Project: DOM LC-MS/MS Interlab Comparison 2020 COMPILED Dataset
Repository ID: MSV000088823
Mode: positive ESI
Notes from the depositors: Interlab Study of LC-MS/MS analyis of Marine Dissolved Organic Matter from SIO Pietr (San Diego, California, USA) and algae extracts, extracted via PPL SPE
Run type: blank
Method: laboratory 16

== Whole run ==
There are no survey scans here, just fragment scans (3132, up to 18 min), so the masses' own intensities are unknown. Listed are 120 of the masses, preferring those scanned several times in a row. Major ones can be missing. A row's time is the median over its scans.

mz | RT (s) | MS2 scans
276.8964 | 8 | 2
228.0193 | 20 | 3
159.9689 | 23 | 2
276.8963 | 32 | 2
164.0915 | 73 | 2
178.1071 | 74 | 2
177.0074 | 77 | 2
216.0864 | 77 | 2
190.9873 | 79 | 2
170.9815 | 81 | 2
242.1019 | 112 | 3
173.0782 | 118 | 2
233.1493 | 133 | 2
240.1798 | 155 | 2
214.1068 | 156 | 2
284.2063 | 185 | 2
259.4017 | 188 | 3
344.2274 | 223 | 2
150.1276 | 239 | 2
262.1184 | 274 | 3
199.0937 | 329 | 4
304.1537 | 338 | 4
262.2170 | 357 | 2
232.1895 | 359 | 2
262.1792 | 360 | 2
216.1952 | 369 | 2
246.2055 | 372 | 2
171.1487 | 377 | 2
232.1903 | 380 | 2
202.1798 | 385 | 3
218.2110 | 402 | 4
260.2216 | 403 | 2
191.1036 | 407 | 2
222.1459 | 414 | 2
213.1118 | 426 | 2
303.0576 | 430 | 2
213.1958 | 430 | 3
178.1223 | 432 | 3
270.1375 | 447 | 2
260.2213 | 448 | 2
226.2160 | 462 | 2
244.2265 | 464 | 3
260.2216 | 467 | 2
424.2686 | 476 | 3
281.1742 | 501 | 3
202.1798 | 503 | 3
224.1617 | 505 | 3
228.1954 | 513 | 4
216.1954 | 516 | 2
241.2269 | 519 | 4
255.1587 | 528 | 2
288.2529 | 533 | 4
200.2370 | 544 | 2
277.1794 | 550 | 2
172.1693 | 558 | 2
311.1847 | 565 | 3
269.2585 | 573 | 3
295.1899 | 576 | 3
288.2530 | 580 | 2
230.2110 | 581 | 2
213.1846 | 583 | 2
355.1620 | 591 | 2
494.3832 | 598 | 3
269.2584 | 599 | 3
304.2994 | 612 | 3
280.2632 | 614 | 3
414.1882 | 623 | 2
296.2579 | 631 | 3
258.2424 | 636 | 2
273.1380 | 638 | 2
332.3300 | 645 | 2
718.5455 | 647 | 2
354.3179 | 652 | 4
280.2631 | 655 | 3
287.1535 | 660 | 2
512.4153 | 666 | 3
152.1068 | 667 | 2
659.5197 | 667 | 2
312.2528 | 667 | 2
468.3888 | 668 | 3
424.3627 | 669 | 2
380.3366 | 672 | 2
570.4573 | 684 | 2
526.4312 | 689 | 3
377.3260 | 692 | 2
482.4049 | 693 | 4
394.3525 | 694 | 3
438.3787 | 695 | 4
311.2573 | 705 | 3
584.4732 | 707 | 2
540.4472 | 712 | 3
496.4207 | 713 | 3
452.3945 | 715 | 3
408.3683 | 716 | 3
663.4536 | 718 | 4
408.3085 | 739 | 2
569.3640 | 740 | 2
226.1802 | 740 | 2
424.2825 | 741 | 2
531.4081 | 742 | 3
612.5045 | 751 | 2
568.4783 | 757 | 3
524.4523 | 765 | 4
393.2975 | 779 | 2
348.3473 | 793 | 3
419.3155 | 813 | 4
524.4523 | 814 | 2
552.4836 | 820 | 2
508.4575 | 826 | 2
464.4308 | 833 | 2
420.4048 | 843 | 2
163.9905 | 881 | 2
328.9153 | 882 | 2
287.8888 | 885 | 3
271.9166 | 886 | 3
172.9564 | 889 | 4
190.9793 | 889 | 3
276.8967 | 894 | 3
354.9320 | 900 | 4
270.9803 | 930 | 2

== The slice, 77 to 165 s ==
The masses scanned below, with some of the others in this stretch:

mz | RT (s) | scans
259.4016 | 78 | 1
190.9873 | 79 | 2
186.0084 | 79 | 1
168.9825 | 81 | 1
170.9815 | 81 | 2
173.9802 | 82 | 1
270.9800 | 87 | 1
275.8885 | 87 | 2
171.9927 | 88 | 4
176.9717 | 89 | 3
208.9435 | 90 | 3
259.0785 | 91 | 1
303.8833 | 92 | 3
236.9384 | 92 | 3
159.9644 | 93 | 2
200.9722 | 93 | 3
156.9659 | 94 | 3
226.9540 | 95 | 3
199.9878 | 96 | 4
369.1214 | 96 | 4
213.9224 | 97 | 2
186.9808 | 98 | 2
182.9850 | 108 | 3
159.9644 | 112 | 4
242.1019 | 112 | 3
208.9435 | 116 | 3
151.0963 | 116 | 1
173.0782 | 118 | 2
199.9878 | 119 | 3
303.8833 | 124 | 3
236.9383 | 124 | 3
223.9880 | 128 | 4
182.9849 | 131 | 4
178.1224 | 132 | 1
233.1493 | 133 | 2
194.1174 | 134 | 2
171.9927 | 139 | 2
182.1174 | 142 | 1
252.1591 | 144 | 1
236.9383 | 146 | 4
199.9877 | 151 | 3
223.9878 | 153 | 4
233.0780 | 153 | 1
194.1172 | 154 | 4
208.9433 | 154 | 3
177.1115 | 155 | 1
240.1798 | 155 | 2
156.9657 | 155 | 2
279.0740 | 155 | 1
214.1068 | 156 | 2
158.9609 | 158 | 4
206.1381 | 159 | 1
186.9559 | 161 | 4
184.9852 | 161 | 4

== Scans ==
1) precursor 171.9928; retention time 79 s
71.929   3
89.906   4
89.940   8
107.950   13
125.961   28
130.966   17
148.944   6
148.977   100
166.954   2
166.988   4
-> Likely inorganic or metal-containing ion. Confidence 0.80.

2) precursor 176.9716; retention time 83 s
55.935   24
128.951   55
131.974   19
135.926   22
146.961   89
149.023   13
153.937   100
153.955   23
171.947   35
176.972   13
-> Likely inorganic or metal-containing ion. Confidence 0.80.

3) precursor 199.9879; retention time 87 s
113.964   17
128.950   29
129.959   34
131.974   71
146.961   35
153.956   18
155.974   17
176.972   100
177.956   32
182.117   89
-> Likely inorganic or metal-containing ion. Confidence 0.80.

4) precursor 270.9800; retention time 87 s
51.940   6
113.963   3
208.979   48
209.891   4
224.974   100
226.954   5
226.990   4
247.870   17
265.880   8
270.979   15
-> Likely inorganic or metal-containing ion. Confidence 0.80.

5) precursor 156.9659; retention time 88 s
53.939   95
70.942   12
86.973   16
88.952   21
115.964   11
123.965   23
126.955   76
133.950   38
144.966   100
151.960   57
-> Likely inorganic or metal-containing ion. Confidence 0.80.

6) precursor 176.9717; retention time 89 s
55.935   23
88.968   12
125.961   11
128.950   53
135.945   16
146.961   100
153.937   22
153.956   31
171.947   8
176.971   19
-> Likely inorganic or metal-containing ion. Confidence 0.80.

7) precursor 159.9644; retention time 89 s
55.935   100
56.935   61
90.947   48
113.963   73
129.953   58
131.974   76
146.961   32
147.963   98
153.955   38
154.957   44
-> Likely inorganic or metal-containing ion. Confidence 0.80.

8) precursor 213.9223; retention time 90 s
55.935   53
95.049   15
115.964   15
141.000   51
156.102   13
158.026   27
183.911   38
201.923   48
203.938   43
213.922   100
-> Likely inorganic or metal-containing ion. Confidence 0.80.

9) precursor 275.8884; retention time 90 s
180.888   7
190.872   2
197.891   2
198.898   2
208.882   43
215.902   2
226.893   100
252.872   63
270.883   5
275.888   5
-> Likely inorganic or metal-containing ion. Confidence 0.80.

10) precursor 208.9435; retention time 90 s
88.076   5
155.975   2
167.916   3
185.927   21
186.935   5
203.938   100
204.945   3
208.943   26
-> Likely inorganic or metal-containing ion. Confidence 0.80.

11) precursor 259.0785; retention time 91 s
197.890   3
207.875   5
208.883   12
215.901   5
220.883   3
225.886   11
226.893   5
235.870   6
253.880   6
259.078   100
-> Tentative composition C9H16NaO7+. Another ion of the same compound would help confirm this.

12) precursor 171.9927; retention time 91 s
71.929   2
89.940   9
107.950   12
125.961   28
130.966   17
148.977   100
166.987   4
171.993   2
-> Likely inorganic or metal-containing ion. Confidence 0.80.

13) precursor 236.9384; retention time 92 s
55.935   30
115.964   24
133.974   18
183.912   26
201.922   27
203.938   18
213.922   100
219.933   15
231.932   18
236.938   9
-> Likely inorganic or metal-containing ion. Confidence 0.80.

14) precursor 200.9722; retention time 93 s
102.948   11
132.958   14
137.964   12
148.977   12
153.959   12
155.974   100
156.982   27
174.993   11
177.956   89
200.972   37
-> Likely inorganic or metal-containing ion. Confidence 0.80.

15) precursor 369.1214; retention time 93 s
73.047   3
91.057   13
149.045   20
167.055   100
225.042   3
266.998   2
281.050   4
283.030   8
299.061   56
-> Likely siloxane background ion. Confidence 0.95.

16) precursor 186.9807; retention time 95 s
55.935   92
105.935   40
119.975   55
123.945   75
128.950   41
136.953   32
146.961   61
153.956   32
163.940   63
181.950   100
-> Likely inorganic or metal-containing ion. Confidence 0.80.

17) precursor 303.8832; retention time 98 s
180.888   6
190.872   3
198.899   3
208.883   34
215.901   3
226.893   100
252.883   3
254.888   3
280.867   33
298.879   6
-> Likely inorganic or metal-containing ion. Confidence 0.80.

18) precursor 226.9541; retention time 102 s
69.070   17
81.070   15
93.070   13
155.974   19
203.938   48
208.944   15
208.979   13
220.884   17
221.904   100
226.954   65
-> Neutral losses: H2O to 208.944.

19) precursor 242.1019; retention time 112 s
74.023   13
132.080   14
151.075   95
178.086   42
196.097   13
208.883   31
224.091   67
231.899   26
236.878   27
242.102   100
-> Likely formula C11H15NO5 ([M+H]+, ion C11H16NO5+). Confidence 0.97.
Peaks: 242.102 = precursor; 224.091 = C11H14NO4+ (H2O lost); 196.097 = C10H14NO3+ (CH2O2 lost); 178.086 = C10H12NO2+ (CH2O2 + H2O lost); 151.075 = C9H11O2+ (C2H5NO3 lost); 132.080 = C9H10N+; 74.023 = C2H4NO2+

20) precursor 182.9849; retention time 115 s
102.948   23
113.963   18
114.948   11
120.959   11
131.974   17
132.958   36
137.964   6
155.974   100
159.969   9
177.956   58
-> Likely inorganic or metal-containing ion. Confidence 0.80.

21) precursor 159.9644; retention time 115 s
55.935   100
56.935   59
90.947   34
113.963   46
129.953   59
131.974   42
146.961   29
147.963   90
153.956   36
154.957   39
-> Likely inorganic or metal-containing ion. Confidence 0.80.

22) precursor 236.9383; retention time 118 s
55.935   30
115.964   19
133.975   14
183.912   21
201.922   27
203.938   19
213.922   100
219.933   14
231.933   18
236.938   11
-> Likely inorganic or metal-containing ion. Confidence 0.80.

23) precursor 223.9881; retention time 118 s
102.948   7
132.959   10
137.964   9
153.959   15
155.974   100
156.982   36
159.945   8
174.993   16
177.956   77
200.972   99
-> Likely inorganic or metal-containing ion. Confidence 0.80.

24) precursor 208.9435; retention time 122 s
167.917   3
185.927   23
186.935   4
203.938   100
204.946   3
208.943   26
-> Likely inorganic or metal-containing ion. Confidence 0.80.

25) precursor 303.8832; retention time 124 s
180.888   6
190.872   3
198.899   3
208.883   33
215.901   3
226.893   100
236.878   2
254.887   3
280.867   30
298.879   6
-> Likely inorganic or metal-containing ion. Confidence 0.80.

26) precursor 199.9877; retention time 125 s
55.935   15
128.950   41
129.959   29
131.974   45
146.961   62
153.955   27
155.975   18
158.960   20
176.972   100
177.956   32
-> Likely inorganic or metal-containing ion. Confidence 0.80.

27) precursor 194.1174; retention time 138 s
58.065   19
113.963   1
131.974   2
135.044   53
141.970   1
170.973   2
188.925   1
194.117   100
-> Likely formula C11H16NO2 ([M]+, ion C11H16NO2+). Confidence 0.87.
Possible structures for C11H16NO2 [M]+ (probability): (4-carboxyphenyl)methyl-trimethylazanium, C[N+](C)(C)Cc1ccc(C(=O)O)cc1, p=53%; (3-carboxyphenyl)methyl-trimethylazanium, C[N+](C)(C)Cc1cccc(C(=O)O)c1, p=6%; something else, p=41%
Peaks: 194.117 = precursor; 135.044 = C8H7O2+ (C3H9N lost); 58.065 = C3H8N+

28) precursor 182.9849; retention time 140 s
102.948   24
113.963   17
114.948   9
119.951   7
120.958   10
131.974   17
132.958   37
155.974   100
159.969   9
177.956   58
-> Likely inorganic or metal-containing ion. Confidence 0.80.

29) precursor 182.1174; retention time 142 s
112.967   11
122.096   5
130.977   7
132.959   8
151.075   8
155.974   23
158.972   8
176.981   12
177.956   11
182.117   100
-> Tentative composition C10H16NO2+.

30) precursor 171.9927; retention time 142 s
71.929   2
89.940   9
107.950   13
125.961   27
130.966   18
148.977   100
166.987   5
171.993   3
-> Likely inorganic or metal-containing ion. Confidence 0.80.

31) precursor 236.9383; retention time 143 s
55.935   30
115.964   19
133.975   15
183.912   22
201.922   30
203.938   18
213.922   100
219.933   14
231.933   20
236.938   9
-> Likely inorganic or metal-containing ion. Confidence 0.80.

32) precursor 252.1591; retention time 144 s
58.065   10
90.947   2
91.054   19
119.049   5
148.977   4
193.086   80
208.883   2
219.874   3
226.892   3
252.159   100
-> Likely formula C14H22NO3 ([M]+, ion C14H22NO3+). Confidence 0.88.
Possible structures for C14H22NO3 [M]+ (probability): C[N+](C)(C)CCOC(=O)C(O)Cc1ccccc1 (in silico), p=14%; something else, p=86%
Peaks: 252.159 = precursor; 193.086 = C11H13O3+ (C3H9N lost); 119.049 = C8H7O+; 91.054 = C7H7+; 58.065 = C3H8N+

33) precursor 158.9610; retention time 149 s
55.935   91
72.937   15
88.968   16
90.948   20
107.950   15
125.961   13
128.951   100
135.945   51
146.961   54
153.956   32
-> Likely inorganic or metal-containing ion. Confidence 0.80.

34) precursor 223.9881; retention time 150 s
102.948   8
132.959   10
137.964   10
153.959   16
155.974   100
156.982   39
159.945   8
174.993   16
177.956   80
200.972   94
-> Likely inorganic or metal-containing ion. Confidence 0.80.

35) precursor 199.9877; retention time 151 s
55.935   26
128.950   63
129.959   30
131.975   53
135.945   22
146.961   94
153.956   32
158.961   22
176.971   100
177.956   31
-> Likely inorganic or metal-containing ion. Confidence 0.80.

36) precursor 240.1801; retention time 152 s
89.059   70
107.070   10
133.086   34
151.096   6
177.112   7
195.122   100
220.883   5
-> Likely 3,6,9,12-Tetraoxatetradecan-1-ol, CCOCCOCCOCCOCCO (C10H22O5, [M+NH4]+). Confidence 0.73. Likely class: Organooxygen compounds.
Possible structures for C10H22O5 [M+NH4]+ (probability): 3,6,9,12-Tetraoxatetradecan-1-ol, CCOCCOCCOCCOCCO, p=73%; something else, p=27%
Peaks: 195.122 = C8H19O5+ (C2H7N lost); 177.112 = C8H17O4+; 151.096 = C6H15O4+ (C4H11NO lost); 107.070 = C4H11O3+; 89.059 = C4H9O2+

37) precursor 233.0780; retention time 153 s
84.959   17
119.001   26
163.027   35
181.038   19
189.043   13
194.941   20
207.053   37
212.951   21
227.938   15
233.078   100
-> Ion formula C11H14NaO4+; adduct and structure open. Another ion of the same compound would help confirm this. Much of the strong signal is not assigned to this ion.

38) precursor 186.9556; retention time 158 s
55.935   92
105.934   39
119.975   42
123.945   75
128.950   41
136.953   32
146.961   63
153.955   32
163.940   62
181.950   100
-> Likely inorganic or metal-containing ion. Confidence 0.80.

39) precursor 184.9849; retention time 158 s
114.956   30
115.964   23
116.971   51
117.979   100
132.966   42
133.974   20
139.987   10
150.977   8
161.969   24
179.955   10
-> Likely inorganic or metal-containing ion. Confidence 0.80.

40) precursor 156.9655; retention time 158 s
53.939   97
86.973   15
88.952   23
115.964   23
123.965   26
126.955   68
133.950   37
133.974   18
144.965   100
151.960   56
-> Likely inorganic or metal-containing ion. Confidence 0.80.

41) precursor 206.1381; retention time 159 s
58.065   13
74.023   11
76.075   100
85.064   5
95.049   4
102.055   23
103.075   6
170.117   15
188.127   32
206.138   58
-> [M+H]+, C9H19NO4, CC(C)(CO)C(O)C(=O)NCCCO, Dexpanthenol [level 2]. (Fatty Acyls).
Peaks: 206.138 = precursor; 188.127 = C9H18NO3+ (H2O lost); 170.117 = C9H16NO2+ (2 H2O lost); 103.075 = C5H11O2+; 102.055 = C4H8NO2+; 95.049 = C6H7O+; 85.064 = C5H9O+; 76.075 = C3H10NO+; 74.023 = C2H4NO2+; 58.065 = C3H8N+

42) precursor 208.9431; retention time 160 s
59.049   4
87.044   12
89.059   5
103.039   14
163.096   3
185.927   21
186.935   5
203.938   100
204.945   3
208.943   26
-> Likely inorganic or metal-containing ion. Confidence 0.80.

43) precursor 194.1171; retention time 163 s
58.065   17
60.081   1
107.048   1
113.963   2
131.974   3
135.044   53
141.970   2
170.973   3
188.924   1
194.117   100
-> Likely formula C11H16NO2 ([M]+, ion C11H16NO2+). Confidence 0.86.
Possible structures for C11H16NO2 [M]+ (probability): (4-carboxyphenyl)methyl-trimethylazanium, C[N+](C)(C)Cc1ccc(C(=O)O)cc1, p=52%; (3-carboxyphenyl)methyl-trimethylazanium, C[N+](C)(C)Cc1cccc(C(=O)O)c1, p=6%; something else, p=42%
Peaks: 194.117 = precursor; 135.044 = C8H7O2+ (C3H9N lost); 58.065 = C3H8N+

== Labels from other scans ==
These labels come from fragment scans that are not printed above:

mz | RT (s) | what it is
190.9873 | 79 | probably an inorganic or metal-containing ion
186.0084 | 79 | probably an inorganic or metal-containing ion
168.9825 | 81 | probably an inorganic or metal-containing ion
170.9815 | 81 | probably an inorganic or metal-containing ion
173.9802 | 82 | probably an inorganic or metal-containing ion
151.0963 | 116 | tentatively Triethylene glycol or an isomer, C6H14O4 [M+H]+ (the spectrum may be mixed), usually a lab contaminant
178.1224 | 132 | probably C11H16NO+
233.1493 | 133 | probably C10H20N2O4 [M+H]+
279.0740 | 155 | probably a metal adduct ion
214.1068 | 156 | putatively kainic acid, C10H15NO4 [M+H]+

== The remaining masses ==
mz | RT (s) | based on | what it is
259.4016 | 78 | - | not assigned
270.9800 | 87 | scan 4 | probably an inorganic or metal-containing ion
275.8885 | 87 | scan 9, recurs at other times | probably an inorganic or metal-containing ion (perhaps background, or a peak's tail)
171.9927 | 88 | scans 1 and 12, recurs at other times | probably an inorganic or metal-containing ion (perhaps background, or a peak's tail)
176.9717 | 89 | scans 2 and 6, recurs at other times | probably an inorganic or metal-containing ion (perhaps background, or a peak's tail)
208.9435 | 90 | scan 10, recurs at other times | probably an inorganic or metal-containing ion (perhaps background, or a peak's tail)
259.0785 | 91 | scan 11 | tentatively C9H16NaO7+
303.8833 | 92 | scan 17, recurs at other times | probably an inorganic or metal-containing ion (perhaps background, or a peak's tail)
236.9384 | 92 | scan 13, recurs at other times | probably an inorganic or metal-containing ion (perhaps background, or a peak's tail)
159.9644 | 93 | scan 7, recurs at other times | probably an inorganic or metal-containing ion (perhaps background, or a peak's tail)
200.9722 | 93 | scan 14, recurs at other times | probably an inorganic or metal-containing ion (perhaps background, or a peak's tail)
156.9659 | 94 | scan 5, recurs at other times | probably an inorganic or metal-containing ion (perhaps background, or a peak's tail)
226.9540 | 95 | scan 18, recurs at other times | not assigned (perhaps background, or a peak's tail)
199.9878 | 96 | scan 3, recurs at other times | probably an inorganic or metal-containing ion (perhaps background, or a peak's tail)
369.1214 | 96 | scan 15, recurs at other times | probably a siloxane background ion (perhaps background, or a peak's tail)
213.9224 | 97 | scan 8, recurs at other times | probably an inorganic or metal-containing ion (perhaps background, or a peak's tail)
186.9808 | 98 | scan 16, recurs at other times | probably an inorganic or metal-containing ion (perhaps background, or a peak's tail)
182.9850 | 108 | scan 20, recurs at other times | probably an inorganic or metal-containing ion (perhaps background, or a peak's tail)
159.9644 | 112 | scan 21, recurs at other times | probably an inorganic or metal-containing ion (perhaps background, or a peak's tail)
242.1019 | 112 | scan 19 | probably C11H15NO5 [M+H]+
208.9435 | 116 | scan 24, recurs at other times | probably an inorganic or metal-containing ion (perhaps background, or a peak's tail)
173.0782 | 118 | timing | probably [M+Na]+ of the molecule that gives 151.0963 (tentatively Triethylene glycol or an isomer), usually a lab contaminant
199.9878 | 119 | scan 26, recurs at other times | probably an inorganic or metal-containing ion (perhaps background, or a peak's tail)
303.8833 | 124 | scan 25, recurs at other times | probably an inorganic or metal-containing ion (perhaps background, or a peak's tail)
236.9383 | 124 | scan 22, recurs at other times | probably an inorganic or metal-containing ion (perhaps background, or a peak's tail)
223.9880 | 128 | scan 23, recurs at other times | probably an inorganic or metal-containing ion (perhaps background, or a peak's tail)
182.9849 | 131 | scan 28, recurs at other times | probably an inorganic or metal-containing ion (perhaps background, or a peak's tail)
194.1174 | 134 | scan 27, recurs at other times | probably C11H16NO2 [M]+ (perhaps background, or a peak's tail)
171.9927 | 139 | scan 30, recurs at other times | probably an inorganic or metal-containing ion (perhaps background, or a peak's tail)
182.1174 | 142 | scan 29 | tentatively C10H16NO2+
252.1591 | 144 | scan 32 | probably C14H22NO3 [M]+
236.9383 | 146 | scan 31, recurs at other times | probably an inorganic or metal-containing ion (perhaps background, or a peak's tail)
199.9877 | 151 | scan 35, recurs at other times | probably an inorganic or metal-containing ion (perhaps background, or a peak's tail)
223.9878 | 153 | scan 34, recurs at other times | probably an inorganic or metal-containing ion (perhaps background, or a peak's tail)
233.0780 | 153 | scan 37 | probably C11H14NaO4+ (the spectrum may be mixed)
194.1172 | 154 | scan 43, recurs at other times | probably C11H16NO2 [M]+ (perhaps background, or a peak's tail)
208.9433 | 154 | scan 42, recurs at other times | probably an inorganic or metal-containing ion (perhaps background, or a peak's tail)
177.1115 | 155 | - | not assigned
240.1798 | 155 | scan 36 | likely 3,6,9,12-Tetraoxatetradecan-1-ol, C10H22O5 [M+NH4]+, usually a lab contaminant
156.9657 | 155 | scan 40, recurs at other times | probably an inorganic or metal-containing ion (perhaps background, or a peak's tail)
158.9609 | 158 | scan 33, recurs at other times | probably an inorganic or metal-containing ion (perhaps background, or a peak's tail)
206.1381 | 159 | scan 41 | putatively Dexpanthenol, C9H19NO4 [M+H]+
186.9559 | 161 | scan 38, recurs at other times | probably an inorganic or metal-containing ion (perhaps background, or a peak's tail)
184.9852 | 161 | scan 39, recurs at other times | probably an inorganic or metal-containing ion (perhaps background, or a peak's tail)

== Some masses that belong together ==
- At 116 s, 2 masses probably come from one molecule, tentatively Triethylene glycol or an isomer (C6H14O4), usually a lab contaminant: 151.0963 [M+H]+ and 173.0782 [M+Na]+.